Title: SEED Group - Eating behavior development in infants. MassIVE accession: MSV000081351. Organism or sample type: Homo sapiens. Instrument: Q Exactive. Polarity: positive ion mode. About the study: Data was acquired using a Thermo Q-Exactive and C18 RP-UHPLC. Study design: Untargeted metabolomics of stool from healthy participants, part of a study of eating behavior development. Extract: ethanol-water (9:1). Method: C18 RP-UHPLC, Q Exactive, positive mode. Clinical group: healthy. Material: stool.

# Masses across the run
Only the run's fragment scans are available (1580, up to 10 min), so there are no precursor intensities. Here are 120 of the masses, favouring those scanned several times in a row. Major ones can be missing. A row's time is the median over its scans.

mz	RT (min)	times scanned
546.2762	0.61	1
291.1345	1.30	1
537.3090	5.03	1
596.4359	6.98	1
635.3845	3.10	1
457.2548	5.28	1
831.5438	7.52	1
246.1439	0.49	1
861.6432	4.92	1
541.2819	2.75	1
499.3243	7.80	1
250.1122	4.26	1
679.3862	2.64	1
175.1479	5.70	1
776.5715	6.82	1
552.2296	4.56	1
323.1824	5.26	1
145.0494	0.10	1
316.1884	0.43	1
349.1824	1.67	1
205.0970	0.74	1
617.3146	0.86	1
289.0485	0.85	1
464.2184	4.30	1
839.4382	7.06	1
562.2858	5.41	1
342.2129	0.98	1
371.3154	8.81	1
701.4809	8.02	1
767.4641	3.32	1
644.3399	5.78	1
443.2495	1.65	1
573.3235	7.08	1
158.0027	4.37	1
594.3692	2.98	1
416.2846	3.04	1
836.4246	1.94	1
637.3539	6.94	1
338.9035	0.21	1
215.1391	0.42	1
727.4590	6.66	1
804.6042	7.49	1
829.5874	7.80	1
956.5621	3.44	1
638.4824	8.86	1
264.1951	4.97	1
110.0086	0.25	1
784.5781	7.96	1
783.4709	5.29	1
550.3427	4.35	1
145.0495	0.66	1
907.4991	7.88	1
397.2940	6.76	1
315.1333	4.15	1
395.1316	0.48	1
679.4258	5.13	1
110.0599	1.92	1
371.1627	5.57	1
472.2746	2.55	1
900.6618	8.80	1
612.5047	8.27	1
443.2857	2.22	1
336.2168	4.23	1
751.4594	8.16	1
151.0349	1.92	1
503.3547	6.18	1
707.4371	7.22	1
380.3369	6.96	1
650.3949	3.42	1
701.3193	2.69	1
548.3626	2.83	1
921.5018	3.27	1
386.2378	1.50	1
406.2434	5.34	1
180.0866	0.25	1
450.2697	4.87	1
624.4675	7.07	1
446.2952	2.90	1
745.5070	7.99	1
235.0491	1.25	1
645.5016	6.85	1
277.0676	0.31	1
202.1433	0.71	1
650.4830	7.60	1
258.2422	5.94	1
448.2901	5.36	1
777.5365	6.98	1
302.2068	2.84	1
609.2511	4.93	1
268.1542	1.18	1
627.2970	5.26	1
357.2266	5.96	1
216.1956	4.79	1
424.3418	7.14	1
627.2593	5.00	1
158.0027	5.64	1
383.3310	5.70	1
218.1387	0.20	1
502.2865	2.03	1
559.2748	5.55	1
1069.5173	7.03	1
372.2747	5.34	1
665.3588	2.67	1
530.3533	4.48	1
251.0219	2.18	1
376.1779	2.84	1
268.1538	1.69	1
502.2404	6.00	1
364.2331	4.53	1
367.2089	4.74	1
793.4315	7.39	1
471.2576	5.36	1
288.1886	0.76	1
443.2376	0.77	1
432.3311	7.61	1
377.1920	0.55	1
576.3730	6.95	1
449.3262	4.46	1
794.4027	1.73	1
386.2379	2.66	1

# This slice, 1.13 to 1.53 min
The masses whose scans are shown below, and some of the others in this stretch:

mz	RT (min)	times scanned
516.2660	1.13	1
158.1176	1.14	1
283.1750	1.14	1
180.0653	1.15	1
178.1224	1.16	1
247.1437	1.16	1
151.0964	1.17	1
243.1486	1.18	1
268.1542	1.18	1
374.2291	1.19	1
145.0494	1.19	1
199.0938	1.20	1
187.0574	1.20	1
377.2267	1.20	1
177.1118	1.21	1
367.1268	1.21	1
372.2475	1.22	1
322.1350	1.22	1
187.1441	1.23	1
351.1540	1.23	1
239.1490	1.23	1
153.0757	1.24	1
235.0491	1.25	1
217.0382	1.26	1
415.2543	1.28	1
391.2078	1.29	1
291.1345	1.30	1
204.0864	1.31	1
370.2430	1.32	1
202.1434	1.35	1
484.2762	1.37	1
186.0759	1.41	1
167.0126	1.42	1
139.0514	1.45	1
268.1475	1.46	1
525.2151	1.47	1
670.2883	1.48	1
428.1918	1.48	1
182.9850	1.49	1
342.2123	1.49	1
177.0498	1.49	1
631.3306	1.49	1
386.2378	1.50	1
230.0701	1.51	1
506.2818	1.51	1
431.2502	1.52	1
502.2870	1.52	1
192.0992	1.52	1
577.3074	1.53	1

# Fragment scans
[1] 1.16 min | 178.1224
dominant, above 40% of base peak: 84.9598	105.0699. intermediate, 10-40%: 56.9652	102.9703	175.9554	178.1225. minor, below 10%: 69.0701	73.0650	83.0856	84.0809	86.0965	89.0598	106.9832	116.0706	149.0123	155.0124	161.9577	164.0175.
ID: Ion formula probably C11H16NO+. Confidence 0.79.
Peak formulas, by exact mass: m/z 69.0701 C5H9+ | m/z 73.0650 C4H9O+ | m/z 83.0856 C6H11+ | m/z 84.0809 C5H10N+ | m/z 86.0965 C5H12N+ | m/z 105.0699 C8H9+ | m/z 178.1225 C11H16NO+ precursor

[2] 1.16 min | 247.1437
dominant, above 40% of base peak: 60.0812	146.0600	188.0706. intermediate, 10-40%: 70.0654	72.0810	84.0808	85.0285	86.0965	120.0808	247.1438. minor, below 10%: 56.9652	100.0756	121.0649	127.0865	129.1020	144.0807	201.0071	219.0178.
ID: [M]+ of C14H19N2O2; best candidate, uncertain: Hypaphorine, C[N+](C)(C)C(Cc1c[nH]c2ccccc12)C(=O)O. Confidence 0.56. Likely class: Carboxylic acids and derivatives.
Peak formulas, by exact mass: m/z 60.0812 C3H10N+ | m/z 70.0654 C4H8N+ | m/z 72.0810 C4H10N+ | m/z 84.0808 C5H10N+ | m/z 85.0285 C4H5O2+ | m/z 86.0965 C5H12N+ | m/z 100.0756 C5H10NO+ | m/z 120.0808 C8H10N+ | m/z 121.0649 C8H9O+ | m/z 127.0865 C6H11N2O+ | m/z 129.1020 C6H13N2O+ | m/z 144.0807 C10H10N+ | m/z 146.0600 C9H8NO+ | m/z 188.0706 C11H10NO2+ | m/z 247.1438 C14H19N2O2+ precursor
Candidates for C14H19N2O2 [M]+, with the chance of each: Hypaphorine, C[N+](C)(C)C(Cc1c[nH]c2ccccc12)C(=O)O, p=56% | none of these, p=44%

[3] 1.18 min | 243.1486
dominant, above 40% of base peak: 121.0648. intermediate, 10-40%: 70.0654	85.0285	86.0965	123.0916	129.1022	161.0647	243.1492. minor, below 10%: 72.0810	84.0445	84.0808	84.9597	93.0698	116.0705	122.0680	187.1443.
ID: Composition C15H19N2O+; not identified further. Confidence 0.99.
Peak formulas, by exact mass: m/z 70.0654 C4H8N+ | m/z 72.0810 C4H10N+ | m/z 84.0808 C5H10N+ | m/z 86.0965 C5H12N+ | m/z 93.0698 C7H9+ | m/z 121.0648 C8H9O+ | m/z 123.0916 C7H11N2+ | m/z 129.1022 C6H13N2O+ | m/z 243.1492 C15H19N2O+ precursor

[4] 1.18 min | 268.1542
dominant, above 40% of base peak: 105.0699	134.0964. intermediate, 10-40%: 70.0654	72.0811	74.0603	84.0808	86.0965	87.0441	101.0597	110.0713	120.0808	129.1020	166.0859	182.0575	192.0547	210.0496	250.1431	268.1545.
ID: C14H22NO4+; most likely C14H21NO4 as [M+H]+. No structure assigned. Confidence 0.91.
Peak formulas, by exact mass: m/z 70.0654 C4H8N+ | m/z 72.0811 C4H10N+ | m/z 74.0603 C3H8NO+ | m/z 84.0808 C5H10N+ | m/z 86.0965 C5H12N+ | m/z 87.0441 C4H7O2+ | m/z 101.0597 C5H9O2+ | m/z 105.0699 C8H9+ | m/z 120.0808 C8H10N+ | m/z 134.0964 C9H12N+ | m/z 166.0859 C9H12NO2+ | m/z 182.0575 C9H10O4+• | m/z 250.1431 C14H20NO3+ | m/z 268.1545 C14H22NO4+ precursor
Candidates for C14H21NO4 [M+H]+, with the chance of each: 2-methyl-6-(2-phenylethylamino)oxane-3,4,5-triol, CC1OC(NCCc2ccccc2)C(O)C(O)C1O, p=44% | 2-(hydroxymethyl)-1-(2-phenylethyl)piperidine-3,4,5-triol, OCC1C(O)C(O)C(O)CN1CCc1ccccc1, p=3% | none of these, p=53%

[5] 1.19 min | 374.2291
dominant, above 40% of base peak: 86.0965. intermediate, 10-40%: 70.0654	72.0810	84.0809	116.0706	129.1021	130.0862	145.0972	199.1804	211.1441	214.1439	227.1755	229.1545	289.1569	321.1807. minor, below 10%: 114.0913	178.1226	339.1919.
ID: C17H32N3O6+; most likely C17H31N3O6 as [M+H]+. No structure assigned. Confidence 0.83.
Peak formulas, by exact mass: m/z 70.0654 C4H8N+ | m/z 72.0810 C4H10N+ | m/z 84.0809 C5H10N+ | m/z 86.0965 C5H12N+ | m/z 114.0913 C6H12NO+ | m/z 116.0706 C5H10NO2+ | m/z 129.1021 C6H13N2O+ | m/z 130.0862 C6H12NO2+ | m/z 145.0972 C6H13N2O2+ | m/z 178.1226 C11H16NO+ | m/z 199.1804 C11H23N2O+ | m/z 211.1441 C11H19N2O2+ | m/z 214.1439 C11H20NO3+ | m/z 227.1755 C12H23N2O2+ | m/z 229.1545 C11H21N2O3+ | m/z 321.1807 C17H25N2O4+ | m/z 339.1919 C17H27N2O5+
Candidates for C17H31N3O6 [M+H]+, with the chance of each: Leu-Leu-Glu, CC(C)CC(N)C(=O)NC(CC(C)C)C(=O)NC(CCC(=O)O)C(=O)O, p=31% | Ile-Ile-Glu, CCC(C)C(N)C(=O)NC(C(=O)NC(CCC(=O)O)C(=O)O)C(C)CC, p=11% | Ile-Leu-Glu, CCC(C)C(N)C(=O)NC(CC(C)C)C(=O)NC(CCC(=O)O)C(=O)O, p=6% | Leu-Ile-Glu, CCC(C)C(NC(=O)C(N)CC(C)C)C(=O)NC(CCC(=O)O)C(=O)O, p=6% | none of these, p=46%

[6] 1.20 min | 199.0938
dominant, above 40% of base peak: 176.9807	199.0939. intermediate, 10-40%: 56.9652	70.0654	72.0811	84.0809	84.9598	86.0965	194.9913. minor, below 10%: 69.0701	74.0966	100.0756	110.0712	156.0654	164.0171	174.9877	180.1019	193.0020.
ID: Fragments with one fitting formula: 156.0654 C7H10NO3+, 110.0712 C5H8N3+, 70.0654 C4H8N+, 69.0701 C5H9+. Commonly read as 70.0654 (proline immonium), though other structures fit.

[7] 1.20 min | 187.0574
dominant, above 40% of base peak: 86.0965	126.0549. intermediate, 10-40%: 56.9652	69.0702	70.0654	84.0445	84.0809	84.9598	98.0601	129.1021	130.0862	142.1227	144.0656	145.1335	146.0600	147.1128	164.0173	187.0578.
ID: Fragments with one fitting formula: 84.0445 C4H6NO+. Commonly read as 84.0445 (glutamate or glutamine fragment), though other structures fit.

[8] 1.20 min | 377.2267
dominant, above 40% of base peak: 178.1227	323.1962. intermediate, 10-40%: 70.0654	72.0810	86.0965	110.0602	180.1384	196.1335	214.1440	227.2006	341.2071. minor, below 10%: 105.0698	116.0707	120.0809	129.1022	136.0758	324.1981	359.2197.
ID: C17H33N2O7+; most likely C17H32N2O7 as [M+H]+. No structure assigned. Confidence 0.88.
Peak formulas, by exact mass: m/z 70.0654 C4H8N+ | m/z 72.0810 C4H10N+ | m/z 86.0965 C5H12N+ | m/z 105.0698 C8H9+ | m/z 110.0602 C6H8NO+ | m/z 116.0707 C5H10NO2+ | m/z 120.0809 C8H10N+ | m/z 129.1022 C6H13N2O+ | m/z 136.0758 C8H10NO+ | m/z 178.1227 C11H16NO+ | m/z 180.1384 C11H18NO+ | m/z 196.1335 C11H18NO2+ | m/z 214.1440 C11H20NO3+ | m/z 227.2006 C14H27O2+ | m/z 323.1962 C17H27N2O4+ | m/z 341.2071 C17H29N2O5+

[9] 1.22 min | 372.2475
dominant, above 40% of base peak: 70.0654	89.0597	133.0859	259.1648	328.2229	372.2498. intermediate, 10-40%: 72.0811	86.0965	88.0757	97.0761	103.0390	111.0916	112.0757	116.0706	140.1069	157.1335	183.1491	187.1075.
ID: Fragments with one fitting formula: 157.1335 C8H17N2O+, 140.1069 C8H14NO+, 116.0706 C5H10NO2+, 112.0757 C6H10NO+, 111.0916 C6H11N2+, 103.0390 C4H7O3+, 97.0761 C5H9N2+, 89.0597 C4H9O2+, 88.0757 C4H10NO+, 86.0965 C5H12N+, 72.0811 C4H10N+, 70.0654 C4H8N+. Commonly read as 89.0597 (polyethylene glycol unit), 86.0965 (leucine or isoleucine immonium), 70.0654 (proline immonium), though other structures fit.

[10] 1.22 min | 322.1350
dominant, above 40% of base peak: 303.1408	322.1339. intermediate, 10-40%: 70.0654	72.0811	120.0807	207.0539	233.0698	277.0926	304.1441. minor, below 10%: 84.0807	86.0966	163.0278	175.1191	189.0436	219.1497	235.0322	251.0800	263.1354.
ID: Fragments with one fitting formula: 120.0807 C8H10N+, 86.0966 C5H12N+, 84.0807 C5H10N+, 72.0811 C4H10N+, 70.0654 C4H8N+. Commonly read as 120.0807 (phenylalanine immonium), 86.0966 (leucine or isoleucine immonium), 70.0654 (proline immonium), though other structures fit.

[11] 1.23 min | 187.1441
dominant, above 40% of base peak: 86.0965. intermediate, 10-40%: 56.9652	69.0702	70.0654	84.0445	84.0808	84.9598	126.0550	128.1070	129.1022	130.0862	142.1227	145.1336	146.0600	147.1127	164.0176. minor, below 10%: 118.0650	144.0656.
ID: C9H19N2O2+; most likely C9H18N2O2 as [M+H]+. No structure assigned. Confidence 0.77.
Peak formulas, by exact mass: m/z 69.0702 C5H9+ | m/z 70.0654 C4H8N+ | m/z 84.0445 C4H6NO+ | m/z 84.0808 C5H10N+ | m/z 86.0965 C5H12N+ | m/z 128.1070 C7H14NO+ | m/z 129.1022 C6H13N2O+ | m/z 130.0862 C6H12NO2+ | m/z 142.1227 C8H16NO+ | m/z 145.1336 C7H17N2O+ | m/z 147.1127 C6H15N2O2+

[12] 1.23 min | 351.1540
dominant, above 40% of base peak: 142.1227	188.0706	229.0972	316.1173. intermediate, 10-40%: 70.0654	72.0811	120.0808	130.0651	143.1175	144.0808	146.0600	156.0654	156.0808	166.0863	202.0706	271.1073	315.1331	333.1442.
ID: Likely metal adduct ion. Confidence 0.54.

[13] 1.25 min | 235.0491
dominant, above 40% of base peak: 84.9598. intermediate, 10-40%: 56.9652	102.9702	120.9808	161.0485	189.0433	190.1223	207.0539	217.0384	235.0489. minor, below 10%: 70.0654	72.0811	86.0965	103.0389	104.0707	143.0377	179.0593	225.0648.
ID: Reads as calcium adduct ion (CaC7H15O6+). Confidence 0.77.

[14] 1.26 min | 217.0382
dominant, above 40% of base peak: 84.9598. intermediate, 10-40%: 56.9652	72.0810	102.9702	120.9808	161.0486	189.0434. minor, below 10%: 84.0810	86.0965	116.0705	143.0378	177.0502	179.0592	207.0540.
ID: Reads as calcium adduct ion (CaC7H13O5+). Confidence 0.56.

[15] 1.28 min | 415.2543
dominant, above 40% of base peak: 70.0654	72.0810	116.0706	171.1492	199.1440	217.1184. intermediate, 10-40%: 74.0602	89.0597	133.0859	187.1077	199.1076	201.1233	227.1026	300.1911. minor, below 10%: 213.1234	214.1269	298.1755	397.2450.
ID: C19H35N4O6+; most likely C19H34N4O6 as [M+H]+. No structure assigned. Confidence 0.98.
Peak formulas, by exact mass: m/z 70.0654 C4H8N+ | m/z 72.0810 C4H10N+ | m/z 74.0602 C3H8NO+ | m/z 89.0597 C4H9O2+ | m/z 116.0706 C5H10NO2+ | m/z 171.1492 C9H19N2O+ | m/z 187.1077 C8H15N2O3+ | m/z 199.1076 C9H15N2O3+ | m/z 199.1440 C10H19N2O2+ | m/z 201.1233 C9H17N2O3+ | m/z 213.1234 C10H17N2O3+ | m/z 217.1184 C9H17N2O4+ | m/z 227.1026 C10H15N2O4+ | m/z 298.1755 C14H24N3O4+ | m/z 300.1911 C14H26N3O4+ | m/z 397.2450 C19H33N4O5+

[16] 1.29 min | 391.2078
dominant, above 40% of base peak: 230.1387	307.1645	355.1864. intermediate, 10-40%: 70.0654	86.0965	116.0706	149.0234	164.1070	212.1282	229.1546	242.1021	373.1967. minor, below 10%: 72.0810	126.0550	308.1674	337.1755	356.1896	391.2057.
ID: C17H31N2O8+; most likely C17H30N2O8 as [M+H]+. No structure assigned. Confidence 0.97. Likely class: Carboxylic acids and derivatives.
Peak formulas, by exact mass: m/z 70.0654 C4H8N+ | m/z 72.0810 C4H10N+ | m/z 86.0965 C5H12N+ | m/z 116.0706 C5H10NO2+ | m/z 126.0550 C6H8NO2+ | m/z 149.0234 C8H5O3+ | m/z 164.1070 C10H14NO+ | m/z 212.1282 C11H18NO3+ | m/z 229.1546 C11H21N2O3+ | m/z 230.1387 C11H20NO4+ | m/z 242.1021 C11H16NO5+ | m/z 307.1645 C16H23N2O4+ | m/z 337.1755 C17H25N2O5+ | m/z 355.1864 C17H27N2O6+ | m/z 373.1967 C17H29N2O7+ | m/z 391.2057 C17H31N2O8+ precursor
Candidates for C17H30N2O8 [M+H]+, with the chance of each: CC(C)CC(NCC(=O)C(O)C(O)C(O)CO)C(=O)N1CCCC1C(=O)O (in silico), p=15% | none of these, p=85%

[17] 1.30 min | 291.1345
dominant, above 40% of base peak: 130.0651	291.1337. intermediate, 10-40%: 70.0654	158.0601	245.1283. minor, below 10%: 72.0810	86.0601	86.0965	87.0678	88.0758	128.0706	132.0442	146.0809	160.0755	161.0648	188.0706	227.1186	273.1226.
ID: C15H19N2O4+; most likely C15H18N2O4 as [M+H]+. No structure assigned. Confidence 0.97.
Peak formulas, by exact mass: m/z 70.0654 C4H8N+ | m/z 72.0810 C4H10N+ | m/z 86.0601 C4H8NO+ | m/z 86.0965 C5H12N+ | m/z 88.0758 C4H10NO+ | m/z 128.0706 C6H10NO2+ | m/z 130.0651 C9H8N+ | m/z 132.0442 C8H6NO+ | m/z 146.0809 C6H12NO3+ | m/z 158.0601 C10H8NO+ | m/z 160.0755 C10H10NO+ | m/z 188.0706 C11H10NO2+ | m/z 227.1186 C14H15N2O+ | m/z 245.1283 C14H17N2O2+ | m/z 273.1226 C15H17N2O3+ | m/z 291.1337 C15H19N2O4+ precursor

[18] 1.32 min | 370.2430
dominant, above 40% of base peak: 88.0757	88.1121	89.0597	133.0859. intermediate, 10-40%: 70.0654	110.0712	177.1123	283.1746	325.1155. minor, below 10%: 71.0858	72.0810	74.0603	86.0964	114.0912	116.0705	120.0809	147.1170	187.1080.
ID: Ion formula probably C16H36NO8+. Confidence 0.54.
Peak formulas, by exact mass: m/z 70.0654 C4H8N+ | m/z 71.0858 C5H11+ | m/z 72.0810 C4H10N+ | m/z 74.0603 C3H8NO+ | m/z 86.0964 C5H12N+ | m/z 88.0757 C4H10NO+ | m/z 88.1121 C5H14N+ | m/z 89.0597 C4H9O2+ | m/z 116.0705 C5H10NO2+ | m/z 120.0809 C8H10N+ | m/z 147.1170 C11H15+ | m/z 177.1123 C8H17O4+ | m/z 283.1746 C12H27O7+
Candidates for C16H35NO8 [M+H]+, with the chance of each: OCCNCCOCCOCCOCCOCCOCCOCCO, p=20% | NCCOCCOCCOCCOCCOCCOCCOCCO, p=18% | none of these, p=62%

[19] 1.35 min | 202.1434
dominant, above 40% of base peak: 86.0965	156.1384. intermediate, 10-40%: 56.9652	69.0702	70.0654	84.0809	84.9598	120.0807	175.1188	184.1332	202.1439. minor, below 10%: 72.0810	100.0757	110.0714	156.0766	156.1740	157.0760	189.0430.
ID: C10H20NO3+; most likely C10H19NO3 as [M+H]+. No structure assigned. Confidence 0.94. Likely class: Carboxylic acids and derivatives.
Peak formulas, by exact mass: m/z 69.0702 C5H9+ | m/z 70.0654 C4H8N+ | m/z 72.0810 C4H10N+ | m/z 84.0809 C5H10N+ | m/z 86.0965 C5H12N+ | m/z 100.0757 C5H10NO+ | m/z 120.0807 C8H10N+ | m/z 156.1384 C9H18NO+ | m/z 184.1332 C10H18NO2+ | m/z 202.1439 C10H20NO3+ precursor

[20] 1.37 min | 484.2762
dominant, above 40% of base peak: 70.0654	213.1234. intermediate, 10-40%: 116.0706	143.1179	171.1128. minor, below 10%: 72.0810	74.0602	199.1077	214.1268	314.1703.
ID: C22H38N5O7+; most likely C22H37N5O7 as [M+H]+. No structure assigned. Confidence 1.00. Likely class: Polypeptides.
Peak formulas, by exact mass: m/z 70.0654 C4H8N+ | m/z 72.0810 C4H10N+ | m/z 116.0706 C5H10NO2+ | m/z 143.1179 C7H15N2O+ | m/z 171.1128 C8H15N2O2+ | m/z 199.1077 C9H15N2O3+ | m/z 213.1234 C10H17N2O3+ | m/z 314.1703 C14H24N3O5+
Candidates for C22H37N5O7 [M+H]+, with the chance of each: CC(N)C(=O)NC(C(=O)NC(C(=O)N1CCCC1C(=O)N1CCCC1C(=O)O)C(C)O)C(C)C (in silico), p=16% | none of these, p=84%

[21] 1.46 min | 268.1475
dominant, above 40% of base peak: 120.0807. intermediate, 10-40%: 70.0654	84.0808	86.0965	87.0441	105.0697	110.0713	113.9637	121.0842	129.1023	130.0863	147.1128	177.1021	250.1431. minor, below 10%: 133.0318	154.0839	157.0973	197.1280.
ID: Fragments with one fitting formula: 129.1023 C6H13N2O+, 120.0807 C8H10N+, 110.0713 C5H8N3+, 105.0697 C8H9+, 86.0965 C5H12N+, 84.0808 C5H10N+, 70.0654 C4H8N+. Commonly read as 120.0807 (phenylalanine immonium), 110.0713 (histidine immonium), 86.0965 (leucine or isoleucine immonium), though other structures fit. Formula candidates: C13H22N3OS+, score 0.11.

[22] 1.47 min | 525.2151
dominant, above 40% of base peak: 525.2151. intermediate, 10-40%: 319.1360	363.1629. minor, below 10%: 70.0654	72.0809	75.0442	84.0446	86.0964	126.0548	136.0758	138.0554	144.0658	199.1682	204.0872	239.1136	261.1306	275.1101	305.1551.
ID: Neutral losses: C6H10O5 to 363.1629. Fragments with one fitting formula: 144.0658 C6H10NO3+, 138.0554 C7H8NO2+, 126.0548 C6H8NO2+, 86.0964 C5H12N+, 84.0446 C4H6NO+, 75.0442 C3H7O2+, 70.0654 C4H8N+.

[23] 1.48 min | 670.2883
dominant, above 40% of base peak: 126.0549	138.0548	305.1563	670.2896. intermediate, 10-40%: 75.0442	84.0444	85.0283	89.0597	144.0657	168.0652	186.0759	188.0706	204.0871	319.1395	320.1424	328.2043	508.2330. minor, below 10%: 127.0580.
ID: Formula candidates: C32H48NO12S+, score 0.54. If C32H48NO12S+: fragment formulas: 508.2330 C29H34NO7+, 328.2043 C24H26N+, 320.1424 C24H18N+, 319.1395 C14H23O8+, 305.1563 C18H25O2S+, 204.0871 C8H14NO5+, 188.0706 C11H10NO2+, 186.0759 C8H12NO4+, 168.0652 C8H10NO3+, 89.0597 C4H9O2+, 85.0283 C4H5O2+, 75.0442 C3H7O2+.

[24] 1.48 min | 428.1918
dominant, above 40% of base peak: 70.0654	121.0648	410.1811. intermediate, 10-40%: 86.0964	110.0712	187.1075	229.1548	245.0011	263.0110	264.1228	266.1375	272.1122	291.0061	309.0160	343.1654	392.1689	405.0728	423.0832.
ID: Ion formula probably C20H30NO9+. Confidence 0.63.
Peak formulas, by exact mass: m/z 70.0654 C4H8N+ | m/z 86.0964 C5H12N+ | m/z 121.0648 C8H9O+ | m/z 264.1228 C14H18NO4+ | m/z 266.1375 C14H20NO4+ | m/z 272.1122 C12H18NO6+ | m/z 392.1689 C20H26NO7+ | m/z 410.1811 C20H28NO8+

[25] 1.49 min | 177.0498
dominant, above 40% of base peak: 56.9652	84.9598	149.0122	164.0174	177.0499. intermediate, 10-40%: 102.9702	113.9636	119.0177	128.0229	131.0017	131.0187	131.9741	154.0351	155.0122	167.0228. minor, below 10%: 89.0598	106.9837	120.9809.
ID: Not annotated.

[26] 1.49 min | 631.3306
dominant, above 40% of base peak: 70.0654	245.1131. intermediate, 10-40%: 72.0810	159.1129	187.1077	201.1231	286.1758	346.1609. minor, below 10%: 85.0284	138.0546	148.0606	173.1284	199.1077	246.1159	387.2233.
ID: C27H47N6O11+; most likely C27H46N6O11 as [M+H]+. No structure assigned. Confidence 0.99.
Peak formulas, by exact mass: m/z 70.0654 C4H8N+ | m/z 72.0810 C4H10N+ | m/z 138.0546 C7H8NO2+ | m/z 159.1129 C7H15N2O2+ | m/z 187.1077 C8H15N2O3+ | m/z 201.1231 C9H17N2O3+ | m/z 245.1131 C10H17N2O5+ | m/z 286.1758 C13H24N3O4+ | m/z 346.1609 C14H24N3O7+

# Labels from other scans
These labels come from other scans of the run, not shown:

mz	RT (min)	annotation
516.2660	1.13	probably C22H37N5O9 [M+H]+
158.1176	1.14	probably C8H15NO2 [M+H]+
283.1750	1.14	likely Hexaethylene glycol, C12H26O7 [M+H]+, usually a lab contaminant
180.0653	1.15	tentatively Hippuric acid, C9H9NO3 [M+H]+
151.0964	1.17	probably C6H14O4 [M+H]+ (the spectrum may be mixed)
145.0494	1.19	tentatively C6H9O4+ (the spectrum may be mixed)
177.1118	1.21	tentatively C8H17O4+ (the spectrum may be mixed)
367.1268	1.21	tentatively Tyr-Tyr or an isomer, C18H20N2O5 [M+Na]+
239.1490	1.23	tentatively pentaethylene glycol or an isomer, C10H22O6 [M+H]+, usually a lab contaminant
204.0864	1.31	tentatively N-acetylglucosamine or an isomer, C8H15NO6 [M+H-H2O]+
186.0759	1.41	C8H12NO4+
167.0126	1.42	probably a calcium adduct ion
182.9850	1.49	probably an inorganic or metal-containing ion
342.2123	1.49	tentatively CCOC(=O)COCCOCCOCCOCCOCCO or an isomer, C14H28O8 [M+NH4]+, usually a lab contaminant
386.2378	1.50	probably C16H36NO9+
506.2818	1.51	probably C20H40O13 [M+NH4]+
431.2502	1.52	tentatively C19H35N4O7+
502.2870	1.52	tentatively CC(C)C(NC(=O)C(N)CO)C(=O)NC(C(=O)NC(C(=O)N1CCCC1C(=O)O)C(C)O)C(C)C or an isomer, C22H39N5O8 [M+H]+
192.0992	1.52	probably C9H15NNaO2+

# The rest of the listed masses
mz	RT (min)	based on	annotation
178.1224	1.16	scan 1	tentatively C11H16NO+
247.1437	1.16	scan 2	tentatively Hypaphorine, C14H19N2O2 [M]+
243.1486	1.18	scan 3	C15H19N2O+
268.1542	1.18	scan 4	probably C14H21NO4 [M+H]+
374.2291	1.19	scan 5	probably C17H31N3O6 [M+H]+
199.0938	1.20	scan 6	unlabelled
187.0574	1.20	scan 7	unlabelled
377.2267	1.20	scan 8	probably C17H32N2O7 [M+H]+
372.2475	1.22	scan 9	unlabelled
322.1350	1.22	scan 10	unlabelled
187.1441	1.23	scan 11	probably C9H18N2O2 [M+H]+
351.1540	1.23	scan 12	probably a metal adduct ion
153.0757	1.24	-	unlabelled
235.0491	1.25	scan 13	probably a calcium adduct ion
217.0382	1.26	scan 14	probably a calcium adduct ion
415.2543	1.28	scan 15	probably C19H34N4O6 [M+H]+
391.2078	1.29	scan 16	probably C17H30N2O8 [M+H]+
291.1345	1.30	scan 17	probably C15H18N2O4 [M+H]+
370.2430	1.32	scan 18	tentatively C16H36NO8+
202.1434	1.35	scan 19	probably C10H19NO3 [M+H]+
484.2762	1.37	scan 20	probably C22H37N5O7 [M+H]+
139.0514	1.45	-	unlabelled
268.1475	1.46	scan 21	unlabelled
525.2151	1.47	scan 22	unlabelled
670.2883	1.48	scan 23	unlabelled
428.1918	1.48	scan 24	tentatively C20H30NO9+
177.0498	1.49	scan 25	unlabelled
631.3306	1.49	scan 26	probably C27H46N6O11 [M+H]+
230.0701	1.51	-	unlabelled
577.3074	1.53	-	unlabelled